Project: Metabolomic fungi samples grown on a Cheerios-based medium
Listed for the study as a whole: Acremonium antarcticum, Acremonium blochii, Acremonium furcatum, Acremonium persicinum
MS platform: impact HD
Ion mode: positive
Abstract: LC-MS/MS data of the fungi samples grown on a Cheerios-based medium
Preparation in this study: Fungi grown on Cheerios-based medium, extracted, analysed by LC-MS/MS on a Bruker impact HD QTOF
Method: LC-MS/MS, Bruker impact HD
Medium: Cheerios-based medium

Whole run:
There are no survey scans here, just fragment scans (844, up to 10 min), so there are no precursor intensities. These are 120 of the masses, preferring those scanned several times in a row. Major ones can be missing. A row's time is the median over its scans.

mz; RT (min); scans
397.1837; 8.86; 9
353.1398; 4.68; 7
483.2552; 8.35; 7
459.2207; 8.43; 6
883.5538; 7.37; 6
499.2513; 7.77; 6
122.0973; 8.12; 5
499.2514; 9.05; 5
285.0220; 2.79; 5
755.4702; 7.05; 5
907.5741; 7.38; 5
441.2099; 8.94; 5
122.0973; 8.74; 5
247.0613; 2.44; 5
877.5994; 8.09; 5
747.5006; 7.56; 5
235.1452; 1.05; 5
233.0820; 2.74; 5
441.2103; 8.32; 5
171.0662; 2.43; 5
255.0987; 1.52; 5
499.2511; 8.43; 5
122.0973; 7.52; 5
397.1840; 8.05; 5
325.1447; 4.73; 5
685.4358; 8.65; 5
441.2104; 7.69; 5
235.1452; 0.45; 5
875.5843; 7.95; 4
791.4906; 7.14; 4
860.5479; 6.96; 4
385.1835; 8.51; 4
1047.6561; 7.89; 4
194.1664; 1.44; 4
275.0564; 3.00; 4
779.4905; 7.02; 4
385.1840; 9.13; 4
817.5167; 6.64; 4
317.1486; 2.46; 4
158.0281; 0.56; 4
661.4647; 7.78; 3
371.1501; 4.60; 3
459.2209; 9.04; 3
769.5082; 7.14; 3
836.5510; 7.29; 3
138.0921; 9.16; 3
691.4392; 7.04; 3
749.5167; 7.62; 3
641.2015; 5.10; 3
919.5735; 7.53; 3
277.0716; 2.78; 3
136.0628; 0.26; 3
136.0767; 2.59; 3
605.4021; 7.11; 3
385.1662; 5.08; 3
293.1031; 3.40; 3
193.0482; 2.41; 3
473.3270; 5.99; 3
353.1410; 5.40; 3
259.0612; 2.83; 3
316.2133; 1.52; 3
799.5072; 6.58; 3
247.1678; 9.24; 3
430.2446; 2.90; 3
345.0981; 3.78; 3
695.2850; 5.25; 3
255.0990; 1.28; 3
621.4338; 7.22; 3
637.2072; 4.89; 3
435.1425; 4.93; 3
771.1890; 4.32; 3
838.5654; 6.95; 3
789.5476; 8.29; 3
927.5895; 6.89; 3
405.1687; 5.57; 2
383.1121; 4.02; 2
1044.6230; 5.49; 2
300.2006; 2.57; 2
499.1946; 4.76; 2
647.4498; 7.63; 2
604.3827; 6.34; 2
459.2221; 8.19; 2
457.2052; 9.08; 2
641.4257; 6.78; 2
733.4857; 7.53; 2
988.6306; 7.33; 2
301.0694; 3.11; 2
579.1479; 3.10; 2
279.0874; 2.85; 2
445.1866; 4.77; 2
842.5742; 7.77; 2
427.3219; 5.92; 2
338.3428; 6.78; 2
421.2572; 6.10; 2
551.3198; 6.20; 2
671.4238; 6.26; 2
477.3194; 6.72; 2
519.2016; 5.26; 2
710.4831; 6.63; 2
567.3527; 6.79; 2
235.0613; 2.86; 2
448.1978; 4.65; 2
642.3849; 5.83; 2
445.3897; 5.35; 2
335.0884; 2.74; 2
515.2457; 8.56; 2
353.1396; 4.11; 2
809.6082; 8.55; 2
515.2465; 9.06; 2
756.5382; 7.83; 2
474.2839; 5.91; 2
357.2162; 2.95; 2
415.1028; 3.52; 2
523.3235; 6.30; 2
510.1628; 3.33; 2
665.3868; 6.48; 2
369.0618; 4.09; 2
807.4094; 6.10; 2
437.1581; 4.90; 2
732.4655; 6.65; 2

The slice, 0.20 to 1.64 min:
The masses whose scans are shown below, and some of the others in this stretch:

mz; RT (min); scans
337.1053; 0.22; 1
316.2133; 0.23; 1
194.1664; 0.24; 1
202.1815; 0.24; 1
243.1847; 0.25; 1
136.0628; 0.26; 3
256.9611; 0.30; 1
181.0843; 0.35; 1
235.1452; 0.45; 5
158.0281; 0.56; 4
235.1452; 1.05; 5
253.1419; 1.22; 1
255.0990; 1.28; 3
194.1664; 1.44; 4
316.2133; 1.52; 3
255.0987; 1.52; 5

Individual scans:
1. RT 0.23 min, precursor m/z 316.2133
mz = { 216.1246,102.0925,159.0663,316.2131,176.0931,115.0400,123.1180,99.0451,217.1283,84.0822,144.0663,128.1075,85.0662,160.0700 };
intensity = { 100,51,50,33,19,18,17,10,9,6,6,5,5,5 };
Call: [M+H]+ of C16H29NO5; a weak lead is COC(=O)CCC(=O)OCCN1C(C)(C)CC(O)CC1(C)C or something close to it. Estimated probability 0.52.
Assigned peaks:
m/z 84.0822 C5H10N+
m/z 85.0662 C5H9O+
m/z 99.0451 C5H7O2+
m/z 102.0925 C5H12NO+
m/z 115.0400 C5H7O3+
m/z 123.1180 C9H15+
m/z 128.1075 C7H14NO+
m/z 144.0663 C6H10NO3+
m/z 159.0663 C7H11O4+
m/z 176.0931 C7H14NO4+
m/z 216.1246 C10H18NO4+
m/z 316.2131 C16H30NO5+ (precursor)
Ranked candidates for C16H29NO5 [M+H]+:
COC(=O)CCC(=O)OCCN1C(C)(C)CC(O)CC1(C)C (0.38)
C=C(CC(=O)OC)OOCCN1C(C)(C)CC(O)CC1(C)C (0.06)
COC(=O)CCC(=O)OCCN1C(C)(C)CCC(O)C1(C)C (0.03)
none of these (0.53)

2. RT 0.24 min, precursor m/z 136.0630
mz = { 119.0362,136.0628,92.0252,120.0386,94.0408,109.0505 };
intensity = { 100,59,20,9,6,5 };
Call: Ion formula C5H6N5+; adduct and structure open. A better scan would help confirm this. Estimated probability 0.96.
Assigned peaks:
m/z 92.0252 C4H2N3+
m/z 94.0408 C4H4N3+
m/z 109.0505 C4H5N4+
m/z 119.0362 C5H3N4+
m/z 136.0628 C5H6N5+ (precursor)

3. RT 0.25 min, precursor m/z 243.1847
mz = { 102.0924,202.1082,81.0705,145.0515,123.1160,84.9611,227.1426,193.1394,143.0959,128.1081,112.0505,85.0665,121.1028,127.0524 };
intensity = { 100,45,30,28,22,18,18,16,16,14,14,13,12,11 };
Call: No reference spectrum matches. Formula: undetermined. By mass alone: 121.1028 C9H13+.

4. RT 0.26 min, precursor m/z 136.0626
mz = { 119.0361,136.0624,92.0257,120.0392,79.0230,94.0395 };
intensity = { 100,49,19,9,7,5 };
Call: Ion formula C5H6N5+; adduct and structure open. Estimated probability 1.00. Likely class: Imidazopyrimidines.
Assigned peaks:
m/z 92.0257 C4H2N3+
m/z 94.0395 C4H4N3+
m/z 119.0361 C5H3N4+
m/z 136.0624 C5H6N5+ (precursor)

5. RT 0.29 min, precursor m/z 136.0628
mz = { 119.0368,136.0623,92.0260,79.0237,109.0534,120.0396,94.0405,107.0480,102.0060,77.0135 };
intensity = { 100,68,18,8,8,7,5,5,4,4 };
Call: Ion formula C5H6N5+; adduct and structure open. Estimated probability 1.00. Likely class: Imidazopyrimidines.
Assigned peaks:
m/z 77.0135 C4HN2+
m/z 92.0260 C4H2N3+
m/z 94.0405 C4H4N3+
m/z 109.0534 C4H5N4+
m/z 119.0368 C5H3N4+
m/z 136.0623 C5H6N5+ (precursor)

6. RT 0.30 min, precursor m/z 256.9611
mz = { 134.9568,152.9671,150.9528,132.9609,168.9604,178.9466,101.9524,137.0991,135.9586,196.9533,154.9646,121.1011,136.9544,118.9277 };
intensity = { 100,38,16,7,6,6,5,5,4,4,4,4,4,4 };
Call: Reads as inorganic or metal-containing ion. Estimated probability 0.80.

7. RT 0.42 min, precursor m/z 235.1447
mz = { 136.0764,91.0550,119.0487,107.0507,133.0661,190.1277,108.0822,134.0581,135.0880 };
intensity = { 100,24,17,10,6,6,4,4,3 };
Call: Ion formula C13H19N2O2+; adduct and structure open. Estimated probability 0.96. Likely class: Carboxylic acids and derivatives.
Assigned peaks:
m/z 91.0550 C7H7+
m/z 107.0507 C7H7O+
m/z 119.0487 C8H7O+
m/z 133.0661 C9H9O+
m/z 136.0764 C8H10NO+
Ranked candidates for C13H18N2O2 [M+H]+:
2-amino-3-(4-hydroxyphenyl)-1-pyrrolidin-1-ylpropan-1-one, NC(Cc1ccc(O)cc1)C(=O)N1CCCC1 (0.06)
CC1(NC(=O)C(N)Cc2ccc(O)cc2)CC1 (0.05)
none of these (0.89)

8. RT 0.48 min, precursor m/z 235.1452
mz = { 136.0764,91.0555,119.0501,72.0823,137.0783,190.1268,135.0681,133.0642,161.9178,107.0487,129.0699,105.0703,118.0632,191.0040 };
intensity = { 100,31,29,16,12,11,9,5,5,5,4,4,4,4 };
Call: Ion formula C13H19N2O2+; adduct and structure open. Estimated probability 0.96.
Assigned peaks:
m/z 72.0823 C4H10N+
m/z 91.0555 C7H7+
m/z 107.0487 C7H7O+
m/z 119.0501 C8H7O+
m/z 129.0699 C10H9+
m/z 133.0642 C9H9O+
m/z 136.0764 C8H10NO+
Ranked candidates for C13H18N2O2 [M+H]+:
2-amino-3-(4-hydroxyphenyl)-1-pyrrolidin-1-ylpropan-1-one, NC(Cc1ccc(O)cc1)C(=O)N1CCCC1 (0.06)
CC1(NC(=O)C(N)Cc2ccc(O)cc2)CC1 (0.05)
none of these (0.89)

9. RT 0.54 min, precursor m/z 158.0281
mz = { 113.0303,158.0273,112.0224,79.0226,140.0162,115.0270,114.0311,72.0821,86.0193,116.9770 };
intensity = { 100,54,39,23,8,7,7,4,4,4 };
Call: Likely Cc1ncsc1CC(=O)O (C6H7NO2S, [M+H]+). Estimated probability 0.73.
Assigned peaks:
m/z 112.0224 C5H6NS+
m/z 140.0162 C6H6NOS+
m/z 158.0273 C6H8NO2S+ (precursor)
Ranked candidates for C6H7NO2S [M+H]+:
Cc1ncsc1CC(=O)O (0.73)
none of these (0.27)

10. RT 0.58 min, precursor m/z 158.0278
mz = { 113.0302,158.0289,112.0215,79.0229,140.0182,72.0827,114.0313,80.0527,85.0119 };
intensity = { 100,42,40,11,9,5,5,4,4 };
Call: Likely Cc1ncsc1CC(=O)O (C6H7NO2S, [M+H]+). Estimated probability 0.73.
Assigned peaks:
m/z 112.0215 C5H6NS+
m/z 140.0182 C6H6NOS+
m/z 158.0289 C6H8NO2S+ (precursor)
Ranked candidates for C6H7NO2S [M+H]+:
Cc1ncsc1CC(=O)O (0.73)
none of these (0.27)

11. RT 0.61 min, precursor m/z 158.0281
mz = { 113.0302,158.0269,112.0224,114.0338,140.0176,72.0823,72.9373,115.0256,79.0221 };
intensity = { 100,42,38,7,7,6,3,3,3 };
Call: Likely Cc1ncsc1CC(=O)O (C6H7NO2S, [M+H]+). Estimated probability 0.74.
Assigned peaks:
m/z 112.0224 C5H6NS+
m/z 140.0176 C6H6NOS+
m/z 158.0269 C6H8NO2S+ (precursor)
Ranked candidates for C6H7NO2S [M+H]+:
Cc1ncsc1CC(=O)O (0.74)
none of these (0.26)

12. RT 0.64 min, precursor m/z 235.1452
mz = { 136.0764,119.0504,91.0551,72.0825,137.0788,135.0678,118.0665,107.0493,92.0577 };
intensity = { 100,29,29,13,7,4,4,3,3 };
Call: Likely formula C13H18N2O2 ([M+H]+, ion C13H19N2O2+). Estimated probability 0.70. Likely class: Carboxylic acids and derivatives.
Assigned peaks:
m/z 72.0825 C4H10N+
m/z 91.0551 C7H7+
m/z 119.0504 C8H7O+
m/z 136.0764 C8H10NO+
Ranked candidates for C13H18N2O2 [M+H]+:
2-amino-3-(4-hydroxyphenyl)-1-pyrrolidin-1-ylpropan-1-one, NC(Cc1ccc(O)cc1)C(=O)N1CCCC1 (0.06)
CC1(NC(=O)C(N)Cc2ccc(O)cc2)CC1 (0.05)
none of these (0.89)

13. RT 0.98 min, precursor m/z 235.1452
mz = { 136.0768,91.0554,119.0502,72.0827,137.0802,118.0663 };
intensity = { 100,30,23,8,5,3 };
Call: Likely formula C13H18N2O2 ([M+H]+, ion C13H19N2O2+). Estimated probability 0.71. Likely class: Carboxylic acids and derivatives.
Assigned peaks:
m/z 72.0827 C4H10N+
m/z 91.0554 C7H7+
m/z 119.0502 C8H7O+
m/z 136.0768 C8H10NO+
Ranked candidates for C13H18N2O2 [M+H]+:
2-amino-3-(4-hydroxyphenyl)-1-pyrrolidin-1-ylpropan-1-one, NC(Cc1ccc(O)cc1)C(=O)N1CCCC1 (0.06)
CC1(NC(=O)C(N)Cc2ccc(O)cc2)CC1 (0.05)
none of these (0.89)

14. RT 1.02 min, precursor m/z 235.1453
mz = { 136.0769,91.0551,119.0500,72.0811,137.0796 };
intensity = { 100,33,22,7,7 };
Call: Likely formula C13H18N2O2 ([M+H]+, ion C13H19N2O2+). Estimated probability 0.71.
Assigned peaks:
m/z 72.0811 C4H10N+
m/z 91.0551 C7H7+
m/z 119.0500 C8H7O+
m/z 136.0769 C8H10NO+
Ranked candidates for C13H18N2O2 [M+H]+:
2-amino-3-(4-hydroxyphenyl)-1-pyrrolidin-1-ylpropan-1-one, NC(Cc1ccc(O)cc1)C(=O)N1CCCC1 (0.06)
CC1(NC(=O)C(N)Cc2ccc(O)cc2)CC1 (0.05)
none of these (0.89)

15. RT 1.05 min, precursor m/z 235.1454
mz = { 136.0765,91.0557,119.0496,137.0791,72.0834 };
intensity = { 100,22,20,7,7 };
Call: Likely formula C13H18N2O2 ([M+H]+, ion C13H19N2O2+). Estimated probability 0.71. Likely class: Carboxylic acids and derivatives.
Assigned peaks:
m/z 91.0557 C7H7+
m/z 119.0496 C8H7O+
m/z 136.0765 C8H10NO+
Ranked candidates for C13H18N2O2 [M+H]+:
2-amino-3-(4-hydroxyphenyl)-1-pyrrolidin-1-ylpropan-1-one, NC(Cc1ccc(O)cc1)C(=O)N1CCCC1 (0.06)
CC1(NC(=O)C(N)Cc2ccc(O)cc2)CC1 (0.05)
none of these (0.89)

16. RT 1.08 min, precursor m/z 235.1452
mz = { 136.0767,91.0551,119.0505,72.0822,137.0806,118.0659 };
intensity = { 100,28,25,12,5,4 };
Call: Likely formula C13H18N2O2 ([M+H]+, ion C13H19N2O2+). Estimated probability 0.71. Likely class: Carboxylic acids and derivatives.
Assigned peaks:
m/z 72.0822 C4H10N+
m/z 91.0551 C7H7+
m/z 118.0659 C8H8N+
m/z 119.0505 C8H7O+
m/z 136.0767 C8H10NO+
Ranked candidates for C13H18N2O2 [M+H]+:
2-amino-3-(4-hydroxyphenyl)-1-pyrrolidin-1-ylpropan-1-one, NC(Cc1ccc(O)cc1)C(=O)N1CCCC1 (0.06)
CC1(NC(=O)C(N)Cc2ccc(O)cc2)CC1 (0.05)
none of these (0.89)

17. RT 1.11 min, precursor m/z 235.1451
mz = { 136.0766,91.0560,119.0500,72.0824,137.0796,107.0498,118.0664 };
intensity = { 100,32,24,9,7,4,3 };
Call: Likely formula C13H18N2O2 ([M+H]+, ion C13H19N2O2+). Estimated probability 0.71.
Assigned peaks:
m/z 72.0824 C4H10N+
m/z 91.0560 C7H7+
m/z 119.0500 C8H7O+
m/z 136.0766 C8H10NO+
Ranked candidates for C13H18N2O2 [M+H]+:
2-amino-3-(4-hydroxyphenyl)-1-pyrrolidin-1-ylpropan-1-one, NC(Cc1ccc(O)cc1)C(=O)N1CCCC1 (0.06)
CC1(NC(=O)C(N)Cc2ccc(O)cc2)CC1 (0.05)
none of these (0.89)

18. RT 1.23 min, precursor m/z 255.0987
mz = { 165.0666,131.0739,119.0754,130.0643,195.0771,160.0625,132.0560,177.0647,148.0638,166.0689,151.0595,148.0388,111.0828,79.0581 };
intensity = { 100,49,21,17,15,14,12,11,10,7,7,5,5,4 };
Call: Ion formula C11H15N2O5+; adduct and structure open. Estimated probability 1.00.
Assigned peaks:
m/z 111.0828 C7H11O+
m/z 130.0643 C9H8N+
m/z 148.0388 C8H6NO2+
m/z 151.0595 C5H11O5+
m/z 160.0625 C6H10NO4+
m/z 165.0666 C8H9N2O2+
m/z 195.0771 C9H11N2O3+

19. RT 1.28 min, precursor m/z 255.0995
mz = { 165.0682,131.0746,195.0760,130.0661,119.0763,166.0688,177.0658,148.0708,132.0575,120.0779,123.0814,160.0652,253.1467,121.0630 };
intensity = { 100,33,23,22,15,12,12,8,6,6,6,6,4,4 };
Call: Ion formula C11H15N2O5+; adduct and structure open. Estimated probability 1.00. Likely class: Benzene and substituted derivatives.
Assigned peaks:
m/z 121.0630 C3H9N2O3+
m/z 123.0814 C8H11O+
m/z 130.0661 C9H8N+
m/z 165.0682 C8H9N2O2+
m/z 177.0658 C9H9N2O2+
m/z 195.0760 C9H11N2O3+

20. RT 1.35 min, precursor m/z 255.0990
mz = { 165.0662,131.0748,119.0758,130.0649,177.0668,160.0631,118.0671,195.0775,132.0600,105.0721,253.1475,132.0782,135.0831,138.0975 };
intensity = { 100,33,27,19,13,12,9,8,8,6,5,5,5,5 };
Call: Ion formula C11H15N2O5+; adduct and structure open. Estimated probability 1.00. Likely class: Benzene and substituted derivatives.
Assigned peaks:
m/z 105.0721 C8H9+
m/z 118.0671 C8H8N+
m/z 130.0649 C9H8N+
m/z 135.0831 C9H11O+
m/z 160.0631 C6H10NO4+
m/z 165.0662 C8H9N2O2+
m/z 177.0668 C9H9N2O2+
m/z 195.0775 C9H11N2O3+

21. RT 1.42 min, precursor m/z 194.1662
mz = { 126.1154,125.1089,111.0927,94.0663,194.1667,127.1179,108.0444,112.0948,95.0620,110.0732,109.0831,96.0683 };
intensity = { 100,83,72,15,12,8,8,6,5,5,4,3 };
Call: Ion formula C11H20N3+; adduct and structure open. Estimated probability 0.99.
Assigned peaks:
m/z 94.0663 C6H8N+
m/z 95.0620 C5H7N2+
m/z 110.0732 C5H8N3+
m/z 111.0927 C6H11N2+
m/z 125.1089 C7H13N2+
m/z 194.1667 C11H20N3+ (precursor)

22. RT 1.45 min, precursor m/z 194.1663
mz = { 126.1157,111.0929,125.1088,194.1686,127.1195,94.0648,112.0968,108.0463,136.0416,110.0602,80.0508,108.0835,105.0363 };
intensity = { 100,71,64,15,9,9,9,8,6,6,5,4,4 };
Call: Ion formula C11H20N3+; adduct and structure open. Estimated probability 0.99.
Assigned peaks:
m/z 80.0508 C5H6N+
m/z 94.0648 C6H8N+
m/z 108.0835 C7H10N+
m/z 111.0929 C6H11N2+
m/z 125.1088 C7H13N2+
m/z 194.1686 C11H20N3+ (precursor)

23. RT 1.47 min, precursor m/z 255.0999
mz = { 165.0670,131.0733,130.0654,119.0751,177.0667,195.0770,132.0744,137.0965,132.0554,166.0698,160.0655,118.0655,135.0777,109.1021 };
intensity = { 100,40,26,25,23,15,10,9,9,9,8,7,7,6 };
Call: Ion formula C11H15N2O5+; adduct and structure open. Estimated probability 1.00.
Assigned peaks:
m/z 109.1021 C8H13+
m/z 118.0655 C8H8N+
m/z 130.0654 C9H8N+
m/z 135.0777 C4H11N2O3+
m/z 137.0965 C9H13O+
m/z 165.0670 C8H9N2O2+
m/z 177.0667 C9H9N2O2+
m/z 195.0770 C9H11N2O3+

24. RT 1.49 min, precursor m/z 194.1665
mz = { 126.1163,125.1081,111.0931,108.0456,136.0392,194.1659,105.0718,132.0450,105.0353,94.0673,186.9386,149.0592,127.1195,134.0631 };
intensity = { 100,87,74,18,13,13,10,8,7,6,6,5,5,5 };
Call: Ion formula C11H20N3+; adduct and structure open. Estimated probability 0.99.
Assigned peaks:
m/z 94.0673 C6H8N+
m/z 105.0718 C8H9+
m/z 111.0931 C6H11N2+
m/z 125.1081 C7H13N2+
m/z 194.1659 C11H20N3+ (precursor)

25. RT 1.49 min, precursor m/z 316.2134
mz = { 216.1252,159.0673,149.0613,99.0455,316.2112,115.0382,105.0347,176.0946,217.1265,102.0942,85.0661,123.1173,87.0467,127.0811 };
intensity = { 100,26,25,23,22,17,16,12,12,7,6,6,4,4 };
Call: Tentatively COC(=O)CCC(=O)OCCN1C(C)(C)CC(O)CC1(C)C (C16H29NO5, [M+H]+). Estimated probability 0.52.
Assigned peaks:
m/z 85.0661 C5H9O+
m/z 99.0455 C5H7O2+
m/z 105.0347 C7H5O+
m/z 115.0382 C5H7O3+
m/z 123.1173 C9H15+
m/z 149.0613 C9H9O2+
m/z 159.0673 C7H11O4+
m/z 176.0946 C7H14NO4+
m/z 216.1252 C10H18NO4+
m/z 316.2112 C16H30NO5+ (precursor)
Ranked candidates for C16H29NO5 [M+H]+:
COC(=O)CCC(=O)OCCN1C(C)(C)CC(O)CC1(C)C (0.52)
C=C(CC(=O)OC)OOCCN1C(C)(C)CC(O)CC1(C)C (0.06)
COC(=O)CCC(=O)OCCN1C(C)(C)CCC(O)C1(C)C (0.03)
none of these (0.39)

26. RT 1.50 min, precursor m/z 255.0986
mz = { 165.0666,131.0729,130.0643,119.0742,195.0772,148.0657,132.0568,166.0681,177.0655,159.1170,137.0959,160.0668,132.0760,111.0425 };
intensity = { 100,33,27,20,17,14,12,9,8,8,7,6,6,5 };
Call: Ion formula C11H15N2O5+; adduct and structure open. Estimated probability 1.00.
Assigned peaks:
m/z 130.0643 C9H8N+
m/z 131.0729 C6H11O3+
m/z 137.0959 C9H13O+
m/z 165.0666 C8H9N2O2+
m/z 177.0655 C9H9N2O2+
m/z 195.0772 C9H11N2O3+

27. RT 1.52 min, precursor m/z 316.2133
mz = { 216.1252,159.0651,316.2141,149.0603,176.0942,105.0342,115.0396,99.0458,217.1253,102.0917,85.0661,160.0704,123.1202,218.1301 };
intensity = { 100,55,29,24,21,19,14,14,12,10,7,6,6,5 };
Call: Tentatively COC(=O)CCC(=O)OCCN1C(C)(C)CC(O)CC1(C)C (C16H29NO5, [M+H]+). Estimated probability 0.52.
Assigned peaks:
m/z 85.0661 C5H9O+
m/z 99.0458 C5H7O2+
m/z 102.0917 C5H12NO+
m/z 105.0342 C7H5O+
m/z 115.0396 C5H7O3+
m/z 149.0603 C9H9O2+
m/z 159.0651 C7H11O4+
m/z 176.0942 C7H14NO4+
m/z 216.1252 C10H18NO4+
m/z 217.1253 C14H17O2+
m/z 316.2141 C16H30NO5+ (precursor)
Ranked candidates for C16H29NO5 [M+H]+:
COC(=O)CCC(=O)OCCN1C(C)(C)CC(O)CC1(C)C (0.52)
C=C(CC(=O)OC)OOCCN1C(C)(C)CC(O)CC1(C)C (0.06)
COC(=O)CCC(=O)OCCN1C(C)(C)CCC(O)C1(C)C (0.03)
none of these (0.39)

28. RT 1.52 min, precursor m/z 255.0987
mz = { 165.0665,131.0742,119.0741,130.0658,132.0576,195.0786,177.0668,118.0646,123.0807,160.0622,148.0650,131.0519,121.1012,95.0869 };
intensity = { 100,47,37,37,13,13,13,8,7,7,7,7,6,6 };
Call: Ion formula C11H15N2O5+; adduct and structure open. Estimated probability 1.00. Likely class: Benzene and substituted derivatives.
Assigned peaks:
m/z 95.0869 C7H11+
m/z 118.0646 C8H8N+
m/z 121.1012 C9H13+
m/z 123.0807 C8H11O+
m/z 130.0658 C9H8N+
m/z 131.0519 C9H7O+
m/z 160.0622 C6H10NO4+
m/z 165.0665 C8H9N2O2+
m/z 177.0668 C9H9N2O2+
m/z 195.0786 C9H11N2O3+

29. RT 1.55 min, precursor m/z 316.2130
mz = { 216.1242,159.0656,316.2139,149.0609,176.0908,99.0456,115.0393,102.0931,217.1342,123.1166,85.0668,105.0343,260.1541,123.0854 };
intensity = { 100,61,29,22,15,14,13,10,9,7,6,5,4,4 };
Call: Tentatively COC(=O)CCC(=O)OCCN1C(C)(C)CC(O)CC1(C)C (C16H29NO5, [M+H]+). Estimated probability 0.53.
Assigned peaks:
m/z 85.0668 C5H9O+
m/z 99.0456 C5H7O2+
m/z 102.0931 C5H12NO+
m/z 105.0343 C7H5O+
m/z 115.0393 C5H7O3+
m/z 123.1166 C9H15+
m/z 149.0609 C9H9O2+
m/z 159.0656 C7H11O4+
m/z 216.1242 C10H18NO4+
m/z 260.1541 C12H22NO5+
m/z 316.2139 C16H30NO5+ (precursor)
Ranked candidates for C16H29NO5 [M+H]+:
COC(=O)CCC(=O)OCCN1C(C)(C)CC(O)CC1(C)C (0.53)
C=C(CC(=O)OC)OOCCN1C(C)(C)CC(O)CC1(C)C (0.06)
COC(=O)CCC(=O)OCCN1C(C)(C)CCC(O)C1(C)C (0.03)
none of these (0.38)

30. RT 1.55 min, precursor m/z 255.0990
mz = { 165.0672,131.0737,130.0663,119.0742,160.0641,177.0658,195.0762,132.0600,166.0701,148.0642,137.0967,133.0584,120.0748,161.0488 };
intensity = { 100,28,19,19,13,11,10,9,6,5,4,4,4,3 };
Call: Ion formula C11H15N2O5+; adduct and structure open. Estimated probability 1.00.
Assigned peaks:
m/z 130.0663 C9H8N+
m/z 165.0672 C8H9N2O2+
m/z 177.0658 C9H9N2O2+
m/z 195.0762 C9H11N2O3+

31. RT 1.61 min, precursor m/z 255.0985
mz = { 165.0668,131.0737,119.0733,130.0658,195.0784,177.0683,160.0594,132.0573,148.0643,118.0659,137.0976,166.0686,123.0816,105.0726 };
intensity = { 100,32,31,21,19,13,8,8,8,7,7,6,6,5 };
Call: Ion formula C11H15N2O5+; adduct and structure open. Estimated probability 1.00. Likely class: Benzene and substituted derivatives.
Assigned peaks:
m/z 105.0726 C8H9+
m/z 118.0659 C8H8N+
m/z 123.0816 C8H11O+
m/z 130.0658 C9H8N+
m/z 137.0976 C9H13O+
m/z 165.0668 C8H9N2O2+
m/z 177.0683 C9H9N2O2+
m/z 195.0784 C9H11N2O3+

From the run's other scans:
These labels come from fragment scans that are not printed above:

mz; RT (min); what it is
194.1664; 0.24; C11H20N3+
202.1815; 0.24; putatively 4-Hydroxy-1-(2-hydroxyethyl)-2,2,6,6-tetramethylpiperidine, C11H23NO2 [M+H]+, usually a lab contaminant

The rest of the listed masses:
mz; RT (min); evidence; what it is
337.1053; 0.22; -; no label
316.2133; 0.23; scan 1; tentatively COC(=O)CCC(=O)OCCN1C(C)(C)CC(O)CC1(C)C or an isomer, C16H29NO5 [M+H]+, usually a lab contaminant
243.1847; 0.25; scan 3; no label
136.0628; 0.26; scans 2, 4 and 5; probably C5H6N5+
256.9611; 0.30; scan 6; probably an inorganic or metal-containing ion
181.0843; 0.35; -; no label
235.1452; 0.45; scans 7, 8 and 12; probably C13H18N2O2 [M+H]+
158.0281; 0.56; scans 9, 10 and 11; likely Cc1ncsc1CC(=O)O, C6H7NO2S [M+H]+
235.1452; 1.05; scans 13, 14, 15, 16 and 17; probably C13H18N2O2 [M+H]+
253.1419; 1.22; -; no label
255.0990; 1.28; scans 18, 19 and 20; C11H15N2O5+
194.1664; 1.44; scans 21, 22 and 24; C11H20N3+
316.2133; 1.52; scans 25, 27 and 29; tentatively COC(=O)CCC(=O)OCCN1C(C)(C)CC(O)CC1(C)C, C16H29NO5 [M+H]+, usually a lab contaminant
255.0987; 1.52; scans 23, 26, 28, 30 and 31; C11H15N2O5+